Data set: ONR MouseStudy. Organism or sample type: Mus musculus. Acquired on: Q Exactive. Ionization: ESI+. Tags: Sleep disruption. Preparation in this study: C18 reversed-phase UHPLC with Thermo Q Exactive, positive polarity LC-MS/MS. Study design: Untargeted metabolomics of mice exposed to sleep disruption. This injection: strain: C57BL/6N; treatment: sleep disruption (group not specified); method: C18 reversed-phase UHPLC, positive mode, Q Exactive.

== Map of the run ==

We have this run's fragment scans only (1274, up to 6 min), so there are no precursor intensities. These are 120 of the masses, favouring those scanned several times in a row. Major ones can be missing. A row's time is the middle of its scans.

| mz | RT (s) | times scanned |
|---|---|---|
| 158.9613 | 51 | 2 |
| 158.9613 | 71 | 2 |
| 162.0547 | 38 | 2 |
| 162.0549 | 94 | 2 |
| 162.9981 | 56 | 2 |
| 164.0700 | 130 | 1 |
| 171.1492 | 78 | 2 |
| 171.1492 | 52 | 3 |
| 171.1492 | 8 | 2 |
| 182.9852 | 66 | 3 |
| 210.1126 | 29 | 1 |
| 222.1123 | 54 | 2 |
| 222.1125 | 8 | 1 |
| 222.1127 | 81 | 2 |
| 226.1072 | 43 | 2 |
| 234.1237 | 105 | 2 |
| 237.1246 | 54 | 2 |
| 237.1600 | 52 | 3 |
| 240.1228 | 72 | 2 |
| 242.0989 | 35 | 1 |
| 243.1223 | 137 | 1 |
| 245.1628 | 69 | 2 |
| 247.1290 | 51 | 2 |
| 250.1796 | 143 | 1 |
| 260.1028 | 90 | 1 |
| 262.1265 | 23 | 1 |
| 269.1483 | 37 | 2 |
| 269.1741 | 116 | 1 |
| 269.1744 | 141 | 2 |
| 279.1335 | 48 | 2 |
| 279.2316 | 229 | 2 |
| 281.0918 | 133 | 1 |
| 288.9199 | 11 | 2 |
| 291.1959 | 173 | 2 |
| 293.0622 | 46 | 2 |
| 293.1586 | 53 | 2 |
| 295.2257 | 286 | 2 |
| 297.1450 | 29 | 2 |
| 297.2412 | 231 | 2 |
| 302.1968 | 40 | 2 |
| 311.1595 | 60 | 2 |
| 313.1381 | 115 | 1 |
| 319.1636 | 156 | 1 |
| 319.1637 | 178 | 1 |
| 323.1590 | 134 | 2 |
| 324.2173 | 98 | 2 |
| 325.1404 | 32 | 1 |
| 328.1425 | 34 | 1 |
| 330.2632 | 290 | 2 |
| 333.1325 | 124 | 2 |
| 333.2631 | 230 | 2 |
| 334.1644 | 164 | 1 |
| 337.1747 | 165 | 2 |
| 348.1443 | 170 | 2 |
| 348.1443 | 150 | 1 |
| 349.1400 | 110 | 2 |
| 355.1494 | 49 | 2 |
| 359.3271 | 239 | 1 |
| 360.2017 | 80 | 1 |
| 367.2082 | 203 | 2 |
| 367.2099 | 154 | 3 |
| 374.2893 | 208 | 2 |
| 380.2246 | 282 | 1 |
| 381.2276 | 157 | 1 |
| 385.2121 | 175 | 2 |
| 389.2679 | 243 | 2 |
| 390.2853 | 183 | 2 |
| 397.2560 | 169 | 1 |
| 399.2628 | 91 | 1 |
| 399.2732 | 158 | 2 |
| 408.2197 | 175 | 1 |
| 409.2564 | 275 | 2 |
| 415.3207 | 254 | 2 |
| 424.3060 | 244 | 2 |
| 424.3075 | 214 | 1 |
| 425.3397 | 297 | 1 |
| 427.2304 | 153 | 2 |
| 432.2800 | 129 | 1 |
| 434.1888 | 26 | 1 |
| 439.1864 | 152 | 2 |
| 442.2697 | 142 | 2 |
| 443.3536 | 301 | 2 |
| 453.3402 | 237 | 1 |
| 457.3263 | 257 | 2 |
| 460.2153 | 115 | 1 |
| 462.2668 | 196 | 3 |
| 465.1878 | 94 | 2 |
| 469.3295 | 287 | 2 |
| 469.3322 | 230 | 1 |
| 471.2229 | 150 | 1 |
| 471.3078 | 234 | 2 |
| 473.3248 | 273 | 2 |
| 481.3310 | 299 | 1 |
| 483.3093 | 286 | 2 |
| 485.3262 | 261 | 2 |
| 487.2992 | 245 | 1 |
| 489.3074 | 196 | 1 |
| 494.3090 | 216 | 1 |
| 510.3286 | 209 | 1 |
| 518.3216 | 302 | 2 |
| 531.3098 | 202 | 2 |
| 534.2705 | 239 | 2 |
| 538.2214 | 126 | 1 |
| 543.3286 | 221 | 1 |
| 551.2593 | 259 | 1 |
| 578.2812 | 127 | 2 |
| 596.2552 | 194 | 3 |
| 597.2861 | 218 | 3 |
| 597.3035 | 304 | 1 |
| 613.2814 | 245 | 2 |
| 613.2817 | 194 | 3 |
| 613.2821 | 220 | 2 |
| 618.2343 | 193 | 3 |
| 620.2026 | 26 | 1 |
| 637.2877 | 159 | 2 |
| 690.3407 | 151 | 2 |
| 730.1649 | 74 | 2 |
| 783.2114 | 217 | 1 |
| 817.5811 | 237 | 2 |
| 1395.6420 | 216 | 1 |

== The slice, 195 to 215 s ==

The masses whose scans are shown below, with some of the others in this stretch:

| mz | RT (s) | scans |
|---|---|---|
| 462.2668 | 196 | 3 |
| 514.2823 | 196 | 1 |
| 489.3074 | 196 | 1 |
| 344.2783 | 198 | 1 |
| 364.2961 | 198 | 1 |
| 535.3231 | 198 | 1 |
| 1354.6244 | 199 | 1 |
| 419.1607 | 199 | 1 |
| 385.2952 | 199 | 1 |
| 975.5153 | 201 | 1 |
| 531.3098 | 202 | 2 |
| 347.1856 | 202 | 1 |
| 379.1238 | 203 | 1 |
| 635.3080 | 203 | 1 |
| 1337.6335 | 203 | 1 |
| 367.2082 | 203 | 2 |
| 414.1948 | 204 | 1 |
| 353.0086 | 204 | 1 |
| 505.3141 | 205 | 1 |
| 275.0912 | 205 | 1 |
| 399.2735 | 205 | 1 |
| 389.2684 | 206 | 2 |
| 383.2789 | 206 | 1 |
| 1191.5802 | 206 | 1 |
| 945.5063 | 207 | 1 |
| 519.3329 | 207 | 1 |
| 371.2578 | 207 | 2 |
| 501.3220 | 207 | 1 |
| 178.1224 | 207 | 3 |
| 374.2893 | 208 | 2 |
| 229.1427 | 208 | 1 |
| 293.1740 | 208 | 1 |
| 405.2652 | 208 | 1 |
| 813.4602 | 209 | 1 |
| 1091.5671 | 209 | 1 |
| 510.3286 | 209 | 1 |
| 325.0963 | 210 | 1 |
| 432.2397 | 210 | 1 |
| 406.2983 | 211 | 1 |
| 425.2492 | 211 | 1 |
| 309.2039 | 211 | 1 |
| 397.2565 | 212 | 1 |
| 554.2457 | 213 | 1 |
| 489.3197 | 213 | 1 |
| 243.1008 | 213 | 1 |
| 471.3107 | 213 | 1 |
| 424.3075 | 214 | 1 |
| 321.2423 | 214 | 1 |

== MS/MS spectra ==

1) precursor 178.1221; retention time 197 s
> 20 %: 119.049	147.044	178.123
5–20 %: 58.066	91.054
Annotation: C11H16NO+; most likely C11H16NO as [M]+. No structure assigned. Some main peaks are unassigned, so the spectrum may be mixed.

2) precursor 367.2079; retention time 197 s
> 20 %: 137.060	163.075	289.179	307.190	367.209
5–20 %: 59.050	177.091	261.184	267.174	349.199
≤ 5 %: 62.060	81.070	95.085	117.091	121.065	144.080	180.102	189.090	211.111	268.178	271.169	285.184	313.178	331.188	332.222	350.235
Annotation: Ion formula probably C20H31O6+. A better scan would help confirm this. Confidence 0.68.
Fragment ions: 59.050 C3H7O+ | 81.070 C6H9+ | 95.085 C7H11+ | 117.091 C6H13O2+ | 121.065 C8H9O+ | 137.060 C8H9O2+ | 163.075 C10H11O2+ | 177.091 C11H13O2+ | 189.090 C12H13O2+ | 261.184 C17H25O2+ | 267.174 C19H23O+ | 271.169 C18H23O2+ | 285.184 C19H25O2+ | 289.179 C18H25O3+ | 307.190 C18H27O4+ | 313.178 C20H25O3+ | 331.188 C20H27O4+ | 349.199 C20H29O5+ | 367.209 C20H31O6+ (precursor)

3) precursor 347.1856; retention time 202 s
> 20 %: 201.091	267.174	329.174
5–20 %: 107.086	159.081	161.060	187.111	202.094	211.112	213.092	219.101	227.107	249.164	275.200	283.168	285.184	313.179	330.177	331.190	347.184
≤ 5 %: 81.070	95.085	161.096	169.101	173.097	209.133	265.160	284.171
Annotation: The ion is C20H27O5+. Confidence 1.00.
Fragment ions: 81.070 C6H9+ | 95.085 C7H11+ | 107.086 C8H11+ | 159.081 C11H11O+ | 161.060 C10H9O2+ | 161.096 C11H13O+ | 173.097 C12H13O+ | 187.111 C13H15O+ | 201.091 C13H13O2+ | 209.133 C16H17+ | 211.112 C15H15O+ | 213.092 C14H13O2+ | 219.101 C13H15O3+ | 227.107 C15H15O2+ | 249.164 C19H21+ | 265.160 C19H21O+ | 267.174 C19H23O+ | 275.200 C18H27O2+ | 283.168 C19H23O2+ | 285.184 C19H25O2+ | 329.174 C20H25O4+ | 347.184 C20H27O5+ (precursor)

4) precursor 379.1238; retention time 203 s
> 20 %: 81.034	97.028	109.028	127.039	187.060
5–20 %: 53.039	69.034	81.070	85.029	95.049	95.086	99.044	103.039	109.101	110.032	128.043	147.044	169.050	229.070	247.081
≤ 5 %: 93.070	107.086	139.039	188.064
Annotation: C15H23O11+; most likely C15H22O11 as [M+H]+. No structure assigned. Confidence 0.84.
Fragment ions: 53.039 C4H5+ | 69.034 C4H5O+ | 81.034 C5H5O+ | 81.070 C6H9+ | 85.029 C4H5O2+ | 93.070 C7H9+ | 95.049 C6H7O+ | 95.086 C7H11+ | 97.028 C5H5O2+ | 99.044 C5H7O2+ | 103.039 C4H7O3+ | 109.028 C6H5O2+ | 109.101 C8H13+ | 127.039 C6H7O3+ | 139.039 C7H7O3+ | 147.044 C9H7O2+ | 169.050 C8H9O4+ | 187.060 C8H11O5+ | 229.070 C10H13O6+ | 247.081 C10H15O7+

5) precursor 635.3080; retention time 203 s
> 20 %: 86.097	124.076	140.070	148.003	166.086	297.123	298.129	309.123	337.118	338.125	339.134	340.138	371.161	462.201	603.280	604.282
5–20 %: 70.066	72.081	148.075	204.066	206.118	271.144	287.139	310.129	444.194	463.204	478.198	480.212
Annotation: C34H43N4O8+; most likely C34H42N4O8 as [M+H]+. No structure assigned. Confidence 0.90.
Fragment ions: 70.066 C4H8N+ | 72.081 C4H10N+ | 86.097 C5H12N+ | 124.076 C7H10NO+ | 140.070 C7H10NO2+ | 148.075 C9H10NO+ | 166.086 C9H12NO2+ | 204.066 C11H10NO3+ | 206.118 C12H16NO2+ | 271.144 C16H19N2O2+ | 287.139 C16H19N2O3+ | 297.123 C17H17N2O3+ | 309.123 C18H17N2O3+ | 337.118 C19H17N2O4+ | 338.125 C16H20NO7+ | 339.134 C19H19N2O4+ | 462.201 C26H28N3O5+ | 480.212 C26H30N3O6+ | 603.280 C33H39N4O7+
Ranked candidates for C34H42N4O8 [M+H]+: 0.12 CCC1=C(C)C(Cc2[nH]c(C3c4[nH]c(CC5NC(=O)C(C)=C5CCO)c(C)c4C(=O)C3C(=O)OC)c(CCC(=O)O)c2C)NC1=O (in silico) | 0.88 not listed

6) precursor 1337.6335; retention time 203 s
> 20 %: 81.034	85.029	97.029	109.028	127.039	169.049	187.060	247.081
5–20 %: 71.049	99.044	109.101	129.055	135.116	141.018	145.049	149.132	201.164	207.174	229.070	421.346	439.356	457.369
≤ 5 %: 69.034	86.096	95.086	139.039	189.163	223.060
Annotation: C63H101O30+; most likely C63H100O30 as [M+H]+. No structure assigned. Confidence 0.91.
Fragment ions: 69.034 C4H5O+ | 71.049 C4H7O+ | 81.034 C5H5O+ | 85.029 C4H5O2+ | 95.086 C7H11+ | 97.029 C5H5O2+ | 99.044 C5H7O2+ | 109.028 C6H5O2+ | 109.101 C8H13+ | 127.039 C6H7O3+ | 129.055 C6H9O3+ | 135.116 C10H15+ | 139.039 C7H7O3+ | 141.018 C6H5O4+ | 145.049 C6H9O4+ | 149.132 C11H17+ | 169.049 C8H9O4+ | 187.060 C8H11O5+ | 189.163 C14H21+ | 201.164 C15H21+ | 207.174 C14H23O+ | 223.060 C11H11O5+ | 229.070 C10H13O6+ | 247.081 C10H15O7+ | 421.346 C30H45O+ | 439.356 C30H47O2+ | 457.369 C30H49O3+

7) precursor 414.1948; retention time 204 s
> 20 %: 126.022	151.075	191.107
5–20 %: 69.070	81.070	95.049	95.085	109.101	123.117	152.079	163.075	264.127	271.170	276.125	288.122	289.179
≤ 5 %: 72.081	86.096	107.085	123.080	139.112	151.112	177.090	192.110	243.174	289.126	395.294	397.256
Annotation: C20H32NO6S+; most likely C20H31NO6S as [M+H]+. No structure assigned. Confidence 0.92.
Fragment ions: 69.070 C5H9+ | 72.081 C4H10N+ | 81.070 C6H9+ | 86.096 C5H12N+ | 95.049 C6H7O+ | 95.085 C7H11+ | 107.085 C8H11+ | 109.101 C8H13+ | 123.117 C9H15+ | 126.022 C2H8NO3S+ | 139.112 C9H15O+ | 151.075 C9H11O2+ | 163.075 C10H11O2+ | 191.107 C12H15O2+ | 264.127 C11H22NO4S+ | 271.170 C18H23O2+ | 276.125 C12H22NO4S+ | 289.179 C18H25O3+
Ranked candidates for C20H31NO6S [M+H]+: 0.23 Cc1c(O)cc2c(c1C)OC(C)(CCCC(C)C(=O)NCCS(=O)(=O)O)CC2 (in silico) | 0.77 not listed

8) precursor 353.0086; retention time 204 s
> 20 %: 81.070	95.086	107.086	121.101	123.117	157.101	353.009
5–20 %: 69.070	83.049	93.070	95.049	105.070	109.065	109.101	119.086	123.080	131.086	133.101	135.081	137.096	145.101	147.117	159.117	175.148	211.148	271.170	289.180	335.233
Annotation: Fragments with one fitting formula: 147.117 C11H15+, 145.101 C11H13+, 133.101 C10H13+, 131.086 C10H11+, 123.117 C9H15+, 119.086 C9H11+, 109.101 C8H13+, 107.086 C8H11+, 105.070 C8H9+, 95.086 C7H11+, 93.070 C7H9+, 81.070 C6H9+, 69.070 C5H9+. Formula: undetermined. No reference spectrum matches.

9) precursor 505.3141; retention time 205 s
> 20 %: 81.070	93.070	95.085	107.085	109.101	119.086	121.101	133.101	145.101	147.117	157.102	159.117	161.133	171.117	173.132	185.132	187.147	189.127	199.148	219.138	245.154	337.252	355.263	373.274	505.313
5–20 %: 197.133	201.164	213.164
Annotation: The ion is C29H45O7+. Confidence 0.99. Class: Steroids and steroid derivatives.
Fragment ions: 81.070 C6H9+ | 93.070 C7H9+ | 95.085 C7H11+ | 107.085 C8H11+ | 109.101 C8H13+ | 119.086 C9H11+ | 133.101 C10H13+ | 145.101 C11H13+ | 147.117 C11H15+ | 157.102 C12H13+ | 159.117 C12H15+ | 161.133 C12H17+ | 171.117 C13H15+ | 173.132 C13H17+ | 185.132 C14H17+ | 187.147 C14H19+ | 189.127 C13H17O+ | 197.133 C15H17+ | 199.148 C15H19+ | 201.164 C15H21+ | 213.164 C16H21+ | 219.138 C14H19O2+ | 245.154 C16H21O2+ | 337.252 C24H33O+ | 355.263 C24H35O2+ | 373.274 C24H37O3+ | 505.313 C29H45O7+ (precursor)

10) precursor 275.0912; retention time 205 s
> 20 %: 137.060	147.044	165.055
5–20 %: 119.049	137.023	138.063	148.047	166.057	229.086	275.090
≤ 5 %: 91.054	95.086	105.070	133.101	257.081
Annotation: C15H15O5+; most likely C15H14O5 as [M+H]+. No structure assigned. Confidence 0.97.
Fragment ions: 91.054 C7H7+ | 95.086 C7H11+ | 119.049 C8H7O+ | 137.023 C7H5O3+ | 137.060 C8H9O2+ | 147.044 C9H7O2+ | 165.055 C9H9O3+ | 229.086 C14H13O3+ | 275.090 C15H15O5+ (precursor)
Ranked candidates for C15H14O5 [M+H]+: 0.17 1,2-bis(3,4-dihydroxyphenyl)propan-1-one, CC(C(=O)c1ccc(O)c(O)c1)c1ccc(O)c(O)c1 | 0.83 not listed

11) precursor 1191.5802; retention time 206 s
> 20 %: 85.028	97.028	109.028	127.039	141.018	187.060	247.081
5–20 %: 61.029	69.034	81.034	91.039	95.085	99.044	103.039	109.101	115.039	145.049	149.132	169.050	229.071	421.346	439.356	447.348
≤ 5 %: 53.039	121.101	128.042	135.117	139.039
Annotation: The ion is C57H91O26+. Confidence 0.98.
Fragment ions: 53.039 C4H5+ | 61.029 C2H5O2+ | 69.034 C4H5O+ | 81.034 C5H5O+ | 85.028 C4H5O2+ | 91.039 C3H7O3+ | 95.085 C7H11+ | 97.028 C5H5O2+ | 99.044 C5H7O2+ | 103.039 C4H7O3+ | 109.028 C6H5O2+ | 109.101 C8H13+ | 115.039 C5H7O3+ | 127.039 C6H7O3+ | 135.117 C10H15+ | 139.039 C7H7O3+ | 141.018 C6H5O4+ | 145.049 C6H9O4+ | 149.132 C11H17+ | 169.050 C8H9O4+ | 187.060 C8H11O5+ | 229.071 C10H13O6+ | 247.081 C10H15O7+ | 421.346 C30H45O+ | 439.356 C30H47O2+ | 447.348 C28H47O4+

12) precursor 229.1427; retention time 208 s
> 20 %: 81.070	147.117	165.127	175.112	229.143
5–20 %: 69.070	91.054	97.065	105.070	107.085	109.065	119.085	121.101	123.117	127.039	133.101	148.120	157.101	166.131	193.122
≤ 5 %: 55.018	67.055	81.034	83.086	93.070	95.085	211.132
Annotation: Tentative: FA 12:2;O2 (C12H20O4, [M+H]+).
Fragment ions: 55.018 C3H3O+ | 67.055 C5H7+ | 69.070 C5H9+ | 81.070 C6H9+ | 83.086 C6H11+ | 91.054 C7H7+ | 93.070 C7H9+ | 95.085 C7H11+ | 97.065 C6H9O+ | 105.070 C8H9+ | 107.085 C8H11+ | 109.065 C7H9O+ | 119.085 C9H11+ | 123.117 C9H15+ | 133.101 C10H13+ | 147.117 C11H15+ | 157.101 C12H13+ | 165.127 C11H17O+ | 175.112 C12H15O+ | 193.122 C12H17O2+ | 229.143 C12H21O4+ (precursor)

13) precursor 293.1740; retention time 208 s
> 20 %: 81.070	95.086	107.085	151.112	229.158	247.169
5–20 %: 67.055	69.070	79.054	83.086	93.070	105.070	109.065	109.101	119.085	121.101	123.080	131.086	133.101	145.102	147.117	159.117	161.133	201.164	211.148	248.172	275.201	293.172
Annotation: C17H25O4+; most likely C17H24O4 as [M+H]+. No structure assigned. Confidence 0.93.
Fragment ions: 67.055 C5H7+ | 69.070 C5H9+ | 79.054 C6H7+ | 81.070 C6H9+ | 83.086 C6H11+ | 93.070 C7H9+ | 95.086 C7H11+ | 105.070 C8H9+ | 107.085 C8H11+ | 109.065 C7H9O+ | 109.101 C8H13+ | 119.085 C9H11+ | 123.080 C8H11O+ | 131.086 C10H11+ | 133.101 C10H13+ | 145.102 C11H13+ | 147.117 C11H15+ | 151.112 C10H15O+ | 159.117 C12H15+ | 161.133 C12H17+ | 201.164 C15H21+ | 211.148 C16H19+ | 229.158 C16H21O+ | 247.169 C16H23O2+ | 293.172 C17H25O4+ (precursor)
Ranked candidates for C17H24O4 [M+H]+: 0.40 Aquilarabietic acid K, CC1(C(=O)O)CCCC2(C)C3CCC(=O)CC3C(=O)CC12 | 0.06 CC1(C(=O)O)CCCC2(C)C1CCC13OC1C(=O)CCC23 | 0.05 CC1(C(=O)O)CCCC2(C)C1CCC1=CC(=O)CCC12O | 0.49 not listed

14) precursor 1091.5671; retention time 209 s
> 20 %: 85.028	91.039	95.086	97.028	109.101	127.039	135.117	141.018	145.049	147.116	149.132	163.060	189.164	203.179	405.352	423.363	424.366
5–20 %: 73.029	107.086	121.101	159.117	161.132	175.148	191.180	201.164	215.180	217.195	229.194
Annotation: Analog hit: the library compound | CC1(C)CC2C3=CCC4C5(C)CCC(OC6OC(C(=O)O)C(O)C(O)C6OC6OC(CO)C(O)C(O)C6O)C(C)(CO)C5CCC4(C)C3(C)CCC2(C)C(OC2OCC(O)C(OC3OC(CO)C(O)C(O)C3O)C2O)C1O | [M+H]+ | delta -15.9949 | -O. (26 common, 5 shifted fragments) Likely C53H86O23, observed as [M+H]+. Treat the relationship as a lead only.
Fragment ions: 85.028 C4H5O2+ | 91.039 C3H7O3+ | 95.086 C7H11+ | 97.028 C5H5O2+ | 109.101 C8H13+ | 127.039 C6H7O3+ | 135.117 C10H15+ | 141.018 C6H5O4+ | 145.049 C6H9O4+ | 147.116 C11H15+ | 149.132 C11H17+ | 159.117 C12H15+ | 161.132 C12H17+ | 163.060 C6H11O5+ | 175.148 C13H19+ | 189.164 C14H21+ | 191.180 C14H23+ | 201.164 C15H21+ | 203.179 C15H23+ | 215.180 C16H23+ | 405.352 C30H45+ | 423.363 C30H47O+

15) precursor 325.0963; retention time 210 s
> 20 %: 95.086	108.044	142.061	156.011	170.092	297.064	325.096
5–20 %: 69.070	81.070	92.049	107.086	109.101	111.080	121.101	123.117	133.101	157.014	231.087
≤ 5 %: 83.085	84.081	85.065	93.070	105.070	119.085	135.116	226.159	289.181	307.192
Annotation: C13H17N4O4S+; most likely C13H16N4O4S as [M+H]+. No structure assigned. Confidence 0.94. Class: Benzene and substituted derivatives.
Fragment ions: 69.070 C5H9+ | 81.070 C6H9+ | 84.081 C5H10N+ | 85.065 C5H9O+ | 92.049 C6H6N+ | 93.070 C7H9+ | 95.086 C7H11+ | 107.086 C8H11+ | 108.044 C6H6NO+ | 109.101 C8H13+ | 111.080 C7H11O+ | 123.117 C9H15+ | 133.101 C10H13+ | 142.061 C5H8N3O2+ | 156.011 C6H6NO2S+ | 170.092 C7H12N3O2+ | 231.087 C11H11N4O2+ | 297.064 C11H13N4O4S+ | 325.096 C13H17N4O4S+ (precursor)
Ranked candidates for C13H16N4O4S [M+H]+: 0.09 CCOc1nc(NS(=O)(=O)c2ccc(N)cc2)cc(OC)n1 (in silico) | 0.05 CCOc1cc(NS(=O)(=O)c2ccc(N)cc2)nc(OC)n1 (in silico) | 0.03 CCOc1cc(OC)nc(NS(=O)(=O)c2ccc(N)cc2)n1 (in silico) | 0.83 not listed

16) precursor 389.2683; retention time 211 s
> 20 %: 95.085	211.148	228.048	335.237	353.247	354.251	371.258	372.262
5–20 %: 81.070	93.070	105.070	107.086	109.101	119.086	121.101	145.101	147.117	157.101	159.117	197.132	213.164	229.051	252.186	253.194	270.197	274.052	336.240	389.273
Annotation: The ion is C24H37O4+. Possibly formed in the source. Confidence 1.00.
Fragment ions: 81.070 C6H9+ | 93.070 C7H9+ | 95.085 C7H11+ | 105.070 C8H9+ | 107.086 C8H11+ | 109.101 C8H13+ | 119.086 C9H11+ | 145.101 C11H13+ | 147.117 C11H15+ | 157.101 C12H13+ | 159.117 C12H15+ | 197.132 C15H17+ | 211.148 C16H19+ | 213.164 C16H21+ | 253.194 C19H25+ | 335.237 C24H31O+ | 353.247 C24H33O2+ | 371.258 C24H35O3+

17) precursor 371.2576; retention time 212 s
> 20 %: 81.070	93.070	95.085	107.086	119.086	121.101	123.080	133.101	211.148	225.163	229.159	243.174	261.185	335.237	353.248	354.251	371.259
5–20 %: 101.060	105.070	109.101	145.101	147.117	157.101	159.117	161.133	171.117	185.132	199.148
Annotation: The ion is C24H35O3+. Possibly formed in the source. Confidence 1.00.
Fragment ions: 81.070 C6H9+ | 93.070 C7H9+ | 95.085 C7H11+ | 101.060 C5H9O2+ | 105.070 C8H9+ | 107.086 C8H11+ | 109.101 C8H13+ | 119.086 C9H11+ | 123.080 C8H11O+ | 133.101 C10H13+ | 145.101 C11H13+ | 147.117 C11H15+ | 157.101 C12H13+ | 159.117 C12H15+ | 161.133 C12H17+ | 171.117 C13H15+ | 185.132 C14H17+ | 199.148 C15H19+ | 211.148 C16H19+ | 225.163 C17H21+ | 229.159 C16H21O+ | 243.174 C17H23O+ | 261.185 C17H25O2+ | 335.237 C24H31O+ | 353.248 C24H33O2+ | 371.259 C24H35O3+ (precursor)

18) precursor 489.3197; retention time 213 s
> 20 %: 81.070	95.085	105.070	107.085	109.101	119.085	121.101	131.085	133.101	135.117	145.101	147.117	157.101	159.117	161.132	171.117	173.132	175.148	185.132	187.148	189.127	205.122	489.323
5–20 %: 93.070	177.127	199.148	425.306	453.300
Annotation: Level 3: related to the [M+H-H2O]+ ion of Arjungenin, CC1(C)CCC2(C(=O)O)CCC3(C)C(=CCC4C5(C)CC(O)C(O)C(C)(CO)C5CCC43C)C2C1O, with +O -CH2 (+1.9793 Da). (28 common, 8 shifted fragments) That gives C29H45O6+. The formula is firmer than the structure.
Fragment ions: 93.070 C7H9+ | 95.085 C7H11+ | 105.070 C8H9+ | 109.101 C8H13+ | 119.085 C9H11+ | 131.085 C10H11+ | 133.101 C10H13+ | 135.117 C10H15+ | 145.101 C11H13+ | 147.117 C11H15+ | 157.101 C12H13+ | 159.117 C12H15+ | 161.132 C12H17+ | 171.117 C13H15+ | 173.132 C13H17+ | 175.148 C13H19+ | 177.127 C12H17O+ | 185.132 C14H17+ | 187.148 C14H19+ | 189.127 C13H17O+ | 199.148 C15H19+ | 453.300 C29H41O4+ | 489.323 C29H45O6+ (precursor)

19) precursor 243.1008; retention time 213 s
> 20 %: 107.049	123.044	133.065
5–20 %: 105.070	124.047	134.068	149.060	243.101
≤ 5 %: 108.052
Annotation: Equol, C15H14O3, [M+H]+, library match (level 2). SMILES Oc1ccc(C2COc3cc(O)ccc3C2)cc1.
Fragment ions: 105.070 C8H9+ | 107.049 C7H7O+ hydroxybenzyl | 123.044 C7H7O2+ | 133.065 C9H9O+ | 149.060 C9H9O2+ (piece *C1COc2cc(O)ccc2C1) | 243.101 C15H15O3+ (precursor)

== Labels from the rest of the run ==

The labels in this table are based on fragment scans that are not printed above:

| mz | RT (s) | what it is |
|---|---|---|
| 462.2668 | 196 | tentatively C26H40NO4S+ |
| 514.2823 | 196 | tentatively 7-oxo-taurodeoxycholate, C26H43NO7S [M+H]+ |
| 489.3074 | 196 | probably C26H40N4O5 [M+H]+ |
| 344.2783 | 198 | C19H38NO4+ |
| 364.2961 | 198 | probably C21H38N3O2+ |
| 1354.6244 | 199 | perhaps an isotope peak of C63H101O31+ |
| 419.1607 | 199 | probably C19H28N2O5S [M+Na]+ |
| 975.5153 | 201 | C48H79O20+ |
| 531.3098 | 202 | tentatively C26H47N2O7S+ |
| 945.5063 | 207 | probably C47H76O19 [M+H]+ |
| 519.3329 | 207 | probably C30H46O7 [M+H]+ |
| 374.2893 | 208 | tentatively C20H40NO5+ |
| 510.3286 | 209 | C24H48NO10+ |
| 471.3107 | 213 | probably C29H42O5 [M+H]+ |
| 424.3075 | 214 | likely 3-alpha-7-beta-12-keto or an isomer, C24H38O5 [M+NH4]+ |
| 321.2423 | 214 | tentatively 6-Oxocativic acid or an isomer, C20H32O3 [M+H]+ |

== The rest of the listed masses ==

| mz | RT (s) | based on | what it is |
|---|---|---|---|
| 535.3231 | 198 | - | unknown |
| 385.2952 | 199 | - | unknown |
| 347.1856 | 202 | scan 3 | C20H27O5+ |
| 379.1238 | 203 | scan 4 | probably C15H22O11 [M+H]+ |
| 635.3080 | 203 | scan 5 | probably C34H42N4O8 [M+H]+ |
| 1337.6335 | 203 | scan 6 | probably C63H100O30 [M+H]+ |
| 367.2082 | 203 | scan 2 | tentatively C20H31O6+ |
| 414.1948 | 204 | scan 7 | probably C20H31NO6S [M+H]+ |
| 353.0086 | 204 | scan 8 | unknown |
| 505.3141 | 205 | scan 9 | C29H45O7+ |
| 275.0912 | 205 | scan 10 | probably C15H14O5 [M+H]+ |
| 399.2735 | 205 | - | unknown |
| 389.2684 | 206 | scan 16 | C24H37O4+ |
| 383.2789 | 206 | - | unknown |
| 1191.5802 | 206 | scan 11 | C57H91O26+ |
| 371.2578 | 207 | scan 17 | C24H35O3+ |
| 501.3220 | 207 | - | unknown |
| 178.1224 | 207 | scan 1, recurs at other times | probably C11H16NO [M]+ (the spectrum may be mixed) (perhaps background, or a peak's tail) |
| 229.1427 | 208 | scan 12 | tentatively FA 12:2;O2 or an isomer, C12H20O4 [M+H]+ |
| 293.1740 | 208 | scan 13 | probably C17H24O4 [M+H]+ |
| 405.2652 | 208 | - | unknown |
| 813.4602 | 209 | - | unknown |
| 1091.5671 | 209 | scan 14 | probably C53H86O23 [M+H]+ |
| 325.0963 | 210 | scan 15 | probably C13H16N4O4S [M+H]+ |
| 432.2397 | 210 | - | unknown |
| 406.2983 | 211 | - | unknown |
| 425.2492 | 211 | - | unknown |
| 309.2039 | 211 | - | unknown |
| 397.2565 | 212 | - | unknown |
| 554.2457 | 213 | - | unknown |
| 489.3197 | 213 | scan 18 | C29H45O6+ |
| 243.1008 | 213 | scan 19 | putatively Equol, C15H14O3 [M+H]+ |